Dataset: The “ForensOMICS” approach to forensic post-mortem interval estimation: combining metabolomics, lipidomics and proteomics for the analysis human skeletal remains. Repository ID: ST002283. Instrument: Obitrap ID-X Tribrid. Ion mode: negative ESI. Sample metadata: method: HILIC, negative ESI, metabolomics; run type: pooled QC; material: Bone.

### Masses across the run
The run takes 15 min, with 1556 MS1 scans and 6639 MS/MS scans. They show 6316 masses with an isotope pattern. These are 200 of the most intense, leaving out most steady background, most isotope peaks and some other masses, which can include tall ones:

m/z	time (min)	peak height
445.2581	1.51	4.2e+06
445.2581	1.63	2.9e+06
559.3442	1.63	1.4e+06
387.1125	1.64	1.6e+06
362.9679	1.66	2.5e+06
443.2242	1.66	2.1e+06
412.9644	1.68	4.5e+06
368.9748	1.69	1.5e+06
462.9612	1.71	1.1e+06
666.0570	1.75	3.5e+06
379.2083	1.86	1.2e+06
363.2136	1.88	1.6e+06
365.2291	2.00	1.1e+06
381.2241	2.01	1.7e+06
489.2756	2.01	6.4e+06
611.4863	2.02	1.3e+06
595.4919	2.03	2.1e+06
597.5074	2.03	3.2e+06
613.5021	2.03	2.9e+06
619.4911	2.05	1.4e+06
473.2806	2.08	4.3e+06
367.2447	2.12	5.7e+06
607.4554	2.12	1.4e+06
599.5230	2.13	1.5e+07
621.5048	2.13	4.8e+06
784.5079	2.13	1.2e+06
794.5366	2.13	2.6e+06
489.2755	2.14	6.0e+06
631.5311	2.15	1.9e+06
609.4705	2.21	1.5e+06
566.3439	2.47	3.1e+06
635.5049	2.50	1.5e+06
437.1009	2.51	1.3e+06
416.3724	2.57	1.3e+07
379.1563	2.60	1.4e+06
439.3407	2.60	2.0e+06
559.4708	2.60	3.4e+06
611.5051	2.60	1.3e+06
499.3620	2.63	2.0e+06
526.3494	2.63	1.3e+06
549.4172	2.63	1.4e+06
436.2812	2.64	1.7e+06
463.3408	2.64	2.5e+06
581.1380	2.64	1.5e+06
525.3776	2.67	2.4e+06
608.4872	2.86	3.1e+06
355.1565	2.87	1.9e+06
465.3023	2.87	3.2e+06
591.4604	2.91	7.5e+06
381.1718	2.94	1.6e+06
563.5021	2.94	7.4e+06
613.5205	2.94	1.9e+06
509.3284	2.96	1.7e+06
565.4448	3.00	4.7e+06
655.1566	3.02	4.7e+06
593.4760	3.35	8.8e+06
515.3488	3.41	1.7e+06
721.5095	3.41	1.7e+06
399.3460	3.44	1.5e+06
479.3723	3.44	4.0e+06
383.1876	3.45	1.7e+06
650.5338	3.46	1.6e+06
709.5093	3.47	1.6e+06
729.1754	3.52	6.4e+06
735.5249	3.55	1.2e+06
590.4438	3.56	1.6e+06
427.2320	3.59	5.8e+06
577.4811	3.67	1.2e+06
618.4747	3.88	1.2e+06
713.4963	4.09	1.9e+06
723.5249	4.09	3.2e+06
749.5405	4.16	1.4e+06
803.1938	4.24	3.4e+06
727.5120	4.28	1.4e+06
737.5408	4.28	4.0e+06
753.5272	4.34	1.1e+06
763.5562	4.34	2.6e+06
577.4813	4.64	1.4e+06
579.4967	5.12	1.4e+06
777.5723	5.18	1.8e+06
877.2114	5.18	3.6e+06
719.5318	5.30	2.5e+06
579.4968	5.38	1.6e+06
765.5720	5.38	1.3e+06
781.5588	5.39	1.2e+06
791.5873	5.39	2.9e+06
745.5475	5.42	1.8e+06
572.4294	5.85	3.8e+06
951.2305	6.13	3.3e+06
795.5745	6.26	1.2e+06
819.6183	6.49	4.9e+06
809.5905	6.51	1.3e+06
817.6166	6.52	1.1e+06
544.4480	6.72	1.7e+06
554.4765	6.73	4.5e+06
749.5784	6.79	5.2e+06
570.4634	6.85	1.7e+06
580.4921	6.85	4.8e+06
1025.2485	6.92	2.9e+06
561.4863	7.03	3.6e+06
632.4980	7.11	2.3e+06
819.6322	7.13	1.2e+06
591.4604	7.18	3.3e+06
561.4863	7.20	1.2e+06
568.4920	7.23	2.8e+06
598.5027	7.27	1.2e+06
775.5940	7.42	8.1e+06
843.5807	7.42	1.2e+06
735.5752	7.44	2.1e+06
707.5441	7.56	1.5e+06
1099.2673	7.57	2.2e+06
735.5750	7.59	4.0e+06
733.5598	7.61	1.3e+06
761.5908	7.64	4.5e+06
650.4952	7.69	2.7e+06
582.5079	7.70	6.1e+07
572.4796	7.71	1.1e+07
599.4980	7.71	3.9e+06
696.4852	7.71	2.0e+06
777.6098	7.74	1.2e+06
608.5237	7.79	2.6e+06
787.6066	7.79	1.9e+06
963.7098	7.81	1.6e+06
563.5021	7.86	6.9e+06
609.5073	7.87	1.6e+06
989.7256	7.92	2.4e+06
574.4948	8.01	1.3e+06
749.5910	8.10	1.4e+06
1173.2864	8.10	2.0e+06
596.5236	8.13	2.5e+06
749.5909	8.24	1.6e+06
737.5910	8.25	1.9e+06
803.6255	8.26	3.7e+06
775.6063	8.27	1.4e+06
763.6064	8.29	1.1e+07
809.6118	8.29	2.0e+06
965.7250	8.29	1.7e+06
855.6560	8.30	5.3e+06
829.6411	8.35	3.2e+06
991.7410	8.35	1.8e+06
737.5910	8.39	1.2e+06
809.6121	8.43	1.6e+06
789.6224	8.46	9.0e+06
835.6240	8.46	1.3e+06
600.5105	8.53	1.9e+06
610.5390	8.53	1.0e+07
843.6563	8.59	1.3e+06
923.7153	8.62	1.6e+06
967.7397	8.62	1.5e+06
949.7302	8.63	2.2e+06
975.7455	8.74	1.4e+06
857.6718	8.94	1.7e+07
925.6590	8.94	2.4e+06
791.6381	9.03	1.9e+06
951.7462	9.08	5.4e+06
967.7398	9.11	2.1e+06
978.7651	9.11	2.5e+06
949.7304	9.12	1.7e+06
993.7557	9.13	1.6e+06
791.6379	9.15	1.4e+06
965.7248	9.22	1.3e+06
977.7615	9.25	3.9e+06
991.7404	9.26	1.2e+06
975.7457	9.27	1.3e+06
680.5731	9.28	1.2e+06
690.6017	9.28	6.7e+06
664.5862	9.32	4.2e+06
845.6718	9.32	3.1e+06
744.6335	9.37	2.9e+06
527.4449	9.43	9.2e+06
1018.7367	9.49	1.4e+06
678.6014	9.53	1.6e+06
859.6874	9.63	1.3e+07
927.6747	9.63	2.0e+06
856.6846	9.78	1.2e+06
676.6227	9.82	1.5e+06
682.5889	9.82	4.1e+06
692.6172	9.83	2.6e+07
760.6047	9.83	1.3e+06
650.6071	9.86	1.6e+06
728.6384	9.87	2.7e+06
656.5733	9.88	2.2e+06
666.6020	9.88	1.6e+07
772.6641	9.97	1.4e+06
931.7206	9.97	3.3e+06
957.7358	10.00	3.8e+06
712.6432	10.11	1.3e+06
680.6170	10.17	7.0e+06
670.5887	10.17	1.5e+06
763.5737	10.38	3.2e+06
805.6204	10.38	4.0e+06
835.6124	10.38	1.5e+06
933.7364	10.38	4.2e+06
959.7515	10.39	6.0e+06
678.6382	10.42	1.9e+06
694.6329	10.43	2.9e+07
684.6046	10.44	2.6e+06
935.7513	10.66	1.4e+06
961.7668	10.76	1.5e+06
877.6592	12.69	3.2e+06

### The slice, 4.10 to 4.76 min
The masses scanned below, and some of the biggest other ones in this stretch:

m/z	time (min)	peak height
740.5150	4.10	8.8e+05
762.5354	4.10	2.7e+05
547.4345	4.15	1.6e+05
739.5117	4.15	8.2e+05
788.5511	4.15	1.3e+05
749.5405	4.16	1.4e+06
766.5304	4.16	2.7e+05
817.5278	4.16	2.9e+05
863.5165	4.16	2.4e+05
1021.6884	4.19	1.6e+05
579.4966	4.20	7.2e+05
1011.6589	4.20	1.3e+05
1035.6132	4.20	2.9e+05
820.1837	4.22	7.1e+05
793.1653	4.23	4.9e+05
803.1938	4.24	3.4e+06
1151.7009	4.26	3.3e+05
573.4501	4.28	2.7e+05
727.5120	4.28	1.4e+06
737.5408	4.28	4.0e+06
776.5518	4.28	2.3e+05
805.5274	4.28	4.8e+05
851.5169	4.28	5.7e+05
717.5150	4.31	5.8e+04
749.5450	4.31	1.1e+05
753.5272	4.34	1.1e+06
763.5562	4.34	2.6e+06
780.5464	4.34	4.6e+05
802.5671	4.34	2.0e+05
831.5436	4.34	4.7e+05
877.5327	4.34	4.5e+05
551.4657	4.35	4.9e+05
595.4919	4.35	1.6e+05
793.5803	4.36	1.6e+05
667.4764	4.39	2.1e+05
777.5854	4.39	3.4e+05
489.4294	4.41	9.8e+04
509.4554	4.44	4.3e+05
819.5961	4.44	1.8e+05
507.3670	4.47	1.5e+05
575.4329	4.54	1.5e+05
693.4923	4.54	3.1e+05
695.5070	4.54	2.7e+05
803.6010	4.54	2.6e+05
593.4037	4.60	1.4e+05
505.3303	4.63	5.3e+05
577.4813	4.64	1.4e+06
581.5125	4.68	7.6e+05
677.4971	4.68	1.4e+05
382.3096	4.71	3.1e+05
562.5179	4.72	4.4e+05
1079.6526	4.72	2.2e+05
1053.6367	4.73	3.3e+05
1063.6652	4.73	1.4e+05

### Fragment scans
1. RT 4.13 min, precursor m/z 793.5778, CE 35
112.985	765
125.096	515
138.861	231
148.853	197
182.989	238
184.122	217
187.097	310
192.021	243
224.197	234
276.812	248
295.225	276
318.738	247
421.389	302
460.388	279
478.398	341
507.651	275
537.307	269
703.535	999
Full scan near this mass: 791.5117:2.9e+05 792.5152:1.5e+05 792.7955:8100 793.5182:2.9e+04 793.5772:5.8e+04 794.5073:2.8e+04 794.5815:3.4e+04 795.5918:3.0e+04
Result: The ion is C46H81O10-. This scan alone may not settle the call. Some main peaks are unassigned, so the spectrum may be mixed.

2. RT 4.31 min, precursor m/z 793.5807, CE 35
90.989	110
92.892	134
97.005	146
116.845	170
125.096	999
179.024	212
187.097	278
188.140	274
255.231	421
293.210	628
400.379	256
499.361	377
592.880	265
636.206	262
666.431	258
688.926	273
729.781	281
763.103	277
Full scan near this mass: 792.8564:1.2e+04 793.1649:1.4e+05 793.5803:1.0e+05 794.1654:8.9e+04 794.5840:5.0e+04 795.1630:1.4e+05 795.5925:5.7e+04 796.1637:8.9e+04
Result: Ion C46H81O10-, likely [M-H]- of C46H82O10; structure open. Class: Glycerolipids. This scan alone may not settle the call. The spectrum may be mixed.
Peak assignments: 499.361: C28H51O7-; 293.210: C18H29O3-; 255.231: C16H31O2-; 187.097: C9H15O4-; 125.096: C8H13O-

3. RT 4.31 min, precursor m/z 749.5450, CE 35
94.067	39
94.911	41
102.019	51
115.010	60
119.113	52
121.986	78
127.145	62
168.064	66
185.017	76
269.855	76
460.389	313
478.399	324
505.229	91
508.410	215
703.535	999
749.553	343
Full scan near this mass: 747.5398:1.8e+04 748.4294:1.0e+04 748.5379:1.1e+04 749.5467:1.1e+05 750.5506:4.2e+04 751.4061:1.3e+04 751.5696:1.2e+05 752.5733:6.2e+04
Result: Tentative composition C41H73N4O8-.
Peak assignments: 703.535: C40H71N4O6- (loss of CH2O2); 460.389: C28H50N3O2-; 102.019: C3H4NO3-

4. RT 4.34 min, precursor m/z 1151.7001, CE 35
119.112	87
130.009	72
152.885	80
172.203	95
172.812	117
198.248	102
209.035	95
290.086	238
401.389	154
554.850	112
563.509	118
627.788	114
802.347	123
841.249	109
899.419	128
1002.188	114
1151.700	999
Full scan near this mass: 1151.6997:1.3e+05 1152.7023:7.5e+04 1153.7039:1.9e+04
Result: Tentative composition C57H103N2O21-. This scan alone may not settle the call.

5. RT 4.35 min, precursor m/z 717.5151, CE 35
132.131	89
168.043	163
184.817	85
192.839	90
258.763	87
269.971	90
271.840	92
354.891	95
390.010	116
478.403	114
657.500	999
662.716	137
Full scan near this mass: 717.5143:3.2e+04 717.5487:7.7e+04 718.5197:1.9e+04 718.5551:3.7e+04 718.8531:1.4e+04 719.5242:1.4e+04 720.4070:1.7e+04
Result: The ion is C38H74N2O8P-. This scan alone may not settle the call. The spectrum may be mixed.

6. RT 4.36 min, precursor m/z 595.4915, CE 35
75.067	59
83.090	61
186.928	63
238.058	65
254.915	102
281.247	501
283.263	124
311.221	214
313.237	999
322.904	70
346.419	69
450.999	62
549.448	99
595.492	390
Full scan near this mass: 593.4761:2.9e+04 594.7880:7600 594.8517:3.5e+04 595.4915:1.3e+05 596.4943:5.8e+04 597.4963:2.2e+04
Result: Tentative composition C36H67O6-.
Peak assignments: 595.492: C36H67O6- (precursor); 549.448: C34H61O5- (loss of C2H6O); 313.237: C18H33O4-; 311.221: C18H31O4-; 283.263: C18H35O2-; 281.247: C18H33O2-

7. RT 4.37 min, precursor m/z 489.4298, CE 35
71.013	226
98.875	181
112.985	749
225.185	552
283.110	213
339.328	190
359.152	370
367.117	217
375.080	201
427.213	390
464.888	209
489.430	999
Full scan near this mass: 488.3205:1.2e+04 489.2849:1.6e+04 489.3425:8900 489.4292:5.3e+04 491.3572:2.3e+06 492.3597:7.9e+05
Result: Tentative composition C32H57O3-. This scan alone may not settle the call. Some main peaks are unassigned, so the spectrum may be mixed.

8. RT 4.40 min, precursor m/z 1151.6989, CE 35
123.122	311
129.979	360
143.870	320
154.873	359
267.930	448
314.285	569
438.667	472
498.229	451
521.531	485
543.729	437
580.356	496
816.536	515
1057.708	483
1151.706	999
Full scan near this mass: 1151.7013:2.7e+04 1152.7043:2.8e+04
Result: Tentative composition C57H103N2O21-. This scan alone may not settle the call.

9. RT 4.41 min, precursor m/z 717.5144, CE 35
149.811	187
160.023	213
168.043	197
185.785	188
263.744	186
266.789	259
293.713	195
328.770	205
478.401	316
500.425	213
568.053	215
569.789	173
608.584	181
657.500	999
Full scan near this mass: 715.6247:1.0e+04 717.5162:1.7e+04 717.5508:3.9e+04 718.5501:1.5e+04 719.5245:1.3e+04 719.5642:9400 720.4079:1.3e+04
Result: The ion is C38H74N2O8P-. This scan alone may not settle the call. The spectrum may be mixed.

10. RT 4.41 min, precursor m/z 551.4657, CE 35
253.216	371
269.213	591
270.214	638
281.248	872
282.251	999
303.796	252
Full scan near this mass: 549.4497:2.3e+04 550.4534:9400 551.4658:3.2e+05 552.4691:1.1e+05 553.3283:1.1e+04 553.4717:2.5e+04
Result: Tentative composition C34H63O5-. Some main peaks are unassigned, so the spectrum may be mixed.

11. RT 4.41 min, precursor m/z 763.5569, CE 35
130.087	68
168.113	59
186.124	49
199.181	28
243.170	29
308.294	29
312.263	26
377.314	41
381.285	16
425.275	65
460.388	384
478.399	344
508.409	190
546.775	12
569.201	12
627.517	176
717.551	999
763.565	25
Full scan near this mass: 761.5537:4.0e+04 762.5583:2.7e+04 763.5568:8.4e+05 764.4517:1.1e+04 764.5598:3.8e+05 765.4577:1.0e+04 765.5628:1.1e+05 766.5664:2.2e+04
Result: Tentative composition C42H75N4O8-.
Peak assignments: 763.565: C42H75N4O8- (precursor); 717.551: C41H73N4O6- (loss of CH2O2); 460.388: C28H50N3O2-; 425.275: C21H37N4O5-; 186.124: C8H16N3O2-; 168.113: C8H14N3O-; 130.087: C6H12NO2-

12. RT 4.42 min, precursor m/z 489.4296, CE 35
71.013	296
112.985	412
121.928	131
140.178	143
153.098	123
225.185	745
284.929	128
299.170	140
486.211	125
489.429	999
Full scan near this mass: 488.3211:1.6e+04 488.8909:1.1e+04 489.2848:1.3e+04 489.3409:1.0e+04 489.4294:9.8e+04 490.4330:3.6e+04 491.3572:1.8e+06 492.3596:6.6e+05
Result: Tentative composition C32H57O3-. This scan alone may not settle the call.

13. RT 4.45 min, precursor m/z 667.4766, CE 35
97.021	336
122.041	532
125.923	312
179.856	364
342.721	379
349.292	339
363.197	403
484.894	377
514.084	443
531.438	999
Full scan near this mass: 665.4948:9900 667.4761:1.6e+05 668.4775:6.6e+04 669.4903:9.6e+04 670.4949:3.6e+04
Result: Tentative composition C38H67O9-. Another ion of the same compound would help confirm this. Some main peaks are unassigned, so the spectrum may be mixed.

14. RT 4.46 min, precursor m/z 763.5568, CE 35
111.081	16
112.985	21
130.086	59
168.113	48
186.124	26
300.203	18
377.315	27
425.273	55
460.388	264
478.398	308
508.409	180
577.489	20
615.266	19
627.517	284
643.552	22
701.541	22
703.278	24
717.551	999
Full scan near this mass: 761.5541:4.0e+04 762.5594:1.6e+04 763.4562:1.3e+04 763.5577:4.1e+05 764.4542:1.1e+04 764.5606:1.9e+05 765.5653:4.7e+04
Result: Tentative composition C42H75N4O8-.
Peak assignments: 717.551: C41H73N4O6- (loss of CH2O2); 508.409: C29H54N3O4-; 478.398: C28H52N3O3-; 460.388: C28H50N3O2-; 168.113: C8H14N3O-; 130.086: C6H12NO2-

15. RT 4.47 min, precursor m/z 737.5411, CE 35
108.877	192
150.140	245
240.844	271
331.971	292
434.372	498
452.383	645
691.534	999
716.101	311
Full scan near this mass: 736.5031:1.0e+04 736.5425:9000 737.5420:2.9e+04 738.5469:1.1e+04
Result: Tentative composition C38H78N2O9P-.
Peak assignments: 691.534: C37H76N2O7P- (loss of CH2O2); 452.383: C24H55NO4P-; 434.372: C24H53NO3P-

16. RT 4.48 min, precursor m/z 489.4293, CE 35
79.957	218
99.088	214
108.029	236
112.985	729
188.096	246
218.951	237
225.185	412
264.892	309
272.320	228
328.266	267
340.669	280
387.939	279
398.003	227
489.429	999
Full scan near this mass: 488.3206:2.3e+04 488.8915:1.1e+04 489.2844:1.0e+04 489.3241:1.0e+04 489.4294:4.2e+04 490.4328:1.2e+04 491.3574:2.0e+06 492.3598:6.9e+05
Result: Tentative composition C32H57O3-. This scan alone may not settle the call. Some main peaks are unassigned, so the spectrum may be mixed.

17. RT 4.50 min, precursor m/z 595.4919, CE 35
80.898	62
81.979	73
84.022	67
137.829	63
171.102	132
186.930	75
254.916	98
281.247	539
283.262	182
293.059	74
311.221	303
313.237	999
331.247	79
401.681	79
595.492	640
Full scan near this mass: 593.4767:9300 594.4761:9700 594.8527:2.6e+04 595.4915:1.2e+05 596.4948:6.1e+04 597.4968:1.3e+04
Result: Tentative composition C36H67O6-.
Peak assignments: 595.492: C36H67O6- (precursor); 331.247: C18H35O5-; 313.237: C18H33O4-; 311.221: C18H31O4-; 283.262: C18H35O2-; 281.247: C18H33O2-; 171.102: C9H15O3-

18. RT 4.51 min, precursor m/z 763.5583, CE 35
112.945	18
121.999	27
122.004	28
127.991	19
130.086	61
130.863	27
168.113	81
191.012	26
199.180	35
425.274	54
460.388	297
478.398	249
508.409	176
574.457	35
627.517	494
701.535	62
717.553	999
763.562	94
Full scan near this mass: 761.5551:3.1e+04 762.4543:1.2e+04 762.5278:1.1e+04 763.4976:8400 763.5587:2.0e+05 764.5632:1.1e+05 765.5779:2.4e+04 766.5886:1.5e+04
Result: The ion is C40H80N2O9P-. This scan alone may not settle the call.
Peak assignments: 763.562: C40H80N2O9P- (precursor); 717.553: C39H78N2O7P- (loss of CH2O2); 508.409: C27H59NO5P-; 478.398: C26H57NO4P-; 460.388: C26H55NO3P-; 130.086: C6H12NO2-

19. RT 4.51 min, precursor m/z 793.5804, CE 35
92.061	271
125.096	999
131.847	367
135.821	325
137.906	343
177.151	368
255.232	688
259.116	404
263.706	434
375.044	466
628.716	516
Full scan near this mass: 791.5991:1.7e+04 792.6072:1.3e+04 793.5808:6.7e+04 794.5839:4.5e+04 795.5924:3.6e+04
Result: The ion is C46H81O10-. This scan alone may not settle the call.

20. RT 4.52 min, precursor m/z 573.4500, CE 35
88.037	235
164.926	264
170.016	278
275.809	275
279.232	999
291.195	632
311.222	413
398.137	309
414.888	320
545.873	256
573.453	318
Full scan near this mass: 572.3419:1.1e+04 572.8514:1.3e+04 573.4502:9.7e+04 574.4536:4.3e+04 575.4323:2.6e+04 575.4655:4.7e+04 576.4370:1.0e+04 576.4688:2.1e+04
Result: The ion is C36H61O5-. Class: Fatty Acyls. This scan alone may not settle the call.
Peak assignments: 573.453: C36H61O5- (precursor); 311.222: C18H31O4-; 291.195: C18H27O3-; 279.232: C18H31O2-

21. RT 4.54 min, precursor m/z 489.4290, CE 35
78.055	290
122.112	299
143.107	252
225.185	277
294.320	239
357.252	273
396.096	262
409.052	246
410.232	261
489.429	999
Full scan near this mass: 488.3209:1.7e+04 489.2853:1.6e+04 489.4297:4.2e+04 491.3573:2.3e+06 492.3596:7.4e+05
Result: Tentative composition C32H57O3-. This scan alone may not settle the call.

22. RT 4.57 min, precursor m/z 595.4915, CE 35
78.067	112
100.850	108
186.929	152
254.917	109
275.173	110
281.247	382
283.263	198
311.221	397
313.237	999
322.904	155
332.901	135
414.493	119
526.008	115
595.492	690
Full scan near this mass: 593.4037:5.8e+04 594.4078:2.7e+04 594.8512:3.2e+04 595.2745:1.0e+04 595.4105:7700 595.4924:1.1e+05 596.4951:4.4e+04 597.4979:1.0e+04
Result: The ion is C36H67O6-. This scan alone may not settle the call.
Peak assignments: 595.492: C36H67O6- (precursor); 313.237: C18H33O4-; 311.221: C18H31O4-; 283.263: C18H35O2-; 281.247: C18H33O2-

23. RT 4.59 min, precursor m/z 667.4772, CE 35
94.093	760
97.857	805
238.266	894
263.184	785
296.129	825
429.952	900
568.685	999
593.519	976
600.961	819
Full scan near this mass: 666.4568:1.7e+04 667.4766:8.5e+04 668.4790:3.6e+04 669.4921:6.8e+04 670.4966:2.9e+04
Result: Tentative composition C38H67O9-. Another ion of the same compound would help confirm this. Some main peaks are unassigned, so the spectrum may be mixed.

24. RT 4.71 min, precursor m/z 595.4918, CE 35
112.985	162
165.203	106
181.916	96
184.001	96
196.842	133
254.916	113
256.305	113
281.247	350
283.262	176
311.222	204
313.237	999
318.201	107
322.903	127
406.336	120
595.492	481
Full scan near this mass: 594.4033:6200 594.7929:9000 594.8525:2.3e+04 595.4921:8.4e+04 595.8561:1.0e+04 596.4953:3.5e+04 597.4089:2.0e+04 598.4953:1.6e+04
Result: Tentative composition C36H67O6-.
Peak assignments: 595.492: C36H67O6- (precursor); 313.237: C18H33O4-; 311.222: C18H31O4-; 283.262: C18H35O2-; 281.247: C18H33O2-

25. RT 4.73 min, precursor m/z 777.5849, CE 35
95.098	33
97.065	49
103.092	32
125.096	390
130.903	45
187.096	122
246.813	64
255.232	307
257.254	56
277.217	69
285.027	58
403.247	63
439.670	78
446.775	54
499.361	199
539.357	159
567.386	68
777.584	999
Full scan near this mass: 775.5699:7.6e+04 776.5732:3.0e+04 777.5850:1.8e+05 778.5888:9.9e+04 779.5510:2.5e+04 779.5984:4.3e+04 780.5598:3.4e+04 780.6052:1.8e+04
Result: Tentative composition C46H81O9-.
Peak assignments: 777.584: C46H81O9- (precursor); 567.386: C32H55O8-; 539.357: C30H51O8-; 499.361: C28H51O7-; 403.247: C24H35O5-; 277.217: C18H29O2-; 255.232: C16H31O2-; 187.096: C9H15O4-; 125.096: C8H13O-; 97.065: C6H9O-

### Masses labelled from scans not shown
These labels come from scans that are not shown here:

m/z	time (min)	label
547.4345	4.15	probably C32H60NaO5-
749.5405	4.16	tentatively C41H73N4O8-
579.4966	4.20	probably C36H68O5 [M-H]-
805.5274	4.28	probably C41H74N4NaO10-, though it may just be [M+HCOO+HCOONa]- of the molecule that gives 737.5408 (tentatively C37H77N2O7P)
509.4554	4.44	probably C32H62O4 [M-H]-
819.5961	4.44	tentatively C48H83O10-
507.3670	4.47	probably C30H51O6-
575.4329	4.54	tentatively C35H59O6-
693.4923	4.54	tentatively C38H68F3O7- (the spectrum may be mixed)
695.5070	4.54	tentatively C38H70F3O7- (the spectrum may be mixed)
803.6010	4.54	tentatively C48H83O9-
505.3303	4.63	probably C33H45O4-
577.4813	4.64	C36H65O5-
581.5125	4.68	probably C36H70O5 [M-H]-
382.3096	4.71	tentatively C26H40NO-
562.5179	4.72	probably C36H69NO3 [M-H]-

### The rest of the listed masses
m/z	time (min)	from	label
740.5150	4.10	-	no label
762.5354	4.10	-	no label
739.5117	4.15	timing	probably [M+Cl]- of the molecule that gives 749.5405 (tentatively C40H72N4O6)
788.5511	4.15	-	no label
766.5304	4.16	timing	probably [M+NO3]- of the molecule that gives 749.5405 (tentatively C40H72N4O6)
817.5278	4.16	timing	probably [M+HCOO+HCOONa]- of the molecule that gives 749.5405 (tentatively C40H72N4O6)
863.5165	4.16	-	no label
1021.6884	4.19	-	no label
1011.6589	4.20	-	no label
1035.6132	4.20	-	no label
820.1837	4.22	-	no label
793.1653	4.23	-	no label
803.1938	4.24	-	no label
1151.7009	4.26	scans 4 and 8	tentatively C57H103N2O21-
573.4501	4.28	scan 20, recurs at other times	probably C36H61O5- (perhaps background, or a peak's tail)
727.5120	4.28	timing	probably [M+Cl]- of the molecule that gives 737.5408 (tentatively C37H77N2O7P)
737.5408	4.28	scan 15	tentatively C38H78N2O9P-, which with 727.5120 fits [M+HCOO]- of C37H77N2O7P
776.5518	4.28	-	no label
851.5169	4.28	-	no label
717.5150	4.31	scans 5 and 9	probably C38H74N2O8P- (the spectrum may be mixed)
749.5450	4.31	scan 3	tentatively C41H73N4O8-
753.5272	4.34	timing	probably [M+Cl]- of the molecule that gives 763.5562 (tentatively C41H74N4O6)
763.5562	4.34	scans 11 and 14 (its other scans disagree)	tentatively C42H75N4O8-, which with 753.5272, 780.5464 and 831.5436 fits [M+HCOO]- of C41H74N4O6
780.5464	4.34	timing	probably [M+NO3]- of the molecule that gives 763.5562 (tentatively C41H74N4O6)
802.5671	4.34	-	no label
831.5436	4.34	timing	probably [M+HCOO+HCOONa]- of the molecule that gives 763.5562 (tentatively C41H74N4O6)
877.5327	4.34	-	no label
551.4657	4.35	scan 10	tentatively C34H63O5- (the spectrum may be mixed)
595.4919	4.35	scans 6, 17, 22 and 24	tentatively C36H67O6-
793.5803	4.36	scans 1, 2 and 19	probably C46H82O10 [M-H]- (the spectrum may be mixed)
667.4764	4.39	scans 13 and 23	tentatively C38H67O9- (the spectrum may be mixed)
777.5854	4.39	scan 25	tentatively C46H81O9-
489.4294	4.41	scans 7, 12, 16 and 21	tentatively C32H57O3- (the spectrum may be mixed)
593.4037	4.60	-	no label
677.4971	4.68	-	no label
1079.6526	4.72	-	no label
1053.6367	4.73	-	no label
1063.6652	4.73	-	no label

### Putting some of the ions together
- At 4.16 min, 4 masses probably come from one molecule, C40H72N4O6: 749.5405 [M+HCOO]-, 739.5117 [M+Cl]-, 766.5304 [M+NO3]- and 817.5278 [M+HCOO+HCOONa]-.
- At 4.28 min, 2 masses probably come from one molecule, C37H77N2O7P: 737.5408 [M+HCOO]- and 727.5120 [M+Cl]-.
- At 4.34 min, 4 masses probably come from one molecule, C41H74N4O6: 763.5562 [M+HCOO]-, 753.5272 [M+Cl]-, 780.5464 [M+NO3]- and 831.5436 [M+HCOO+HCOONa]-.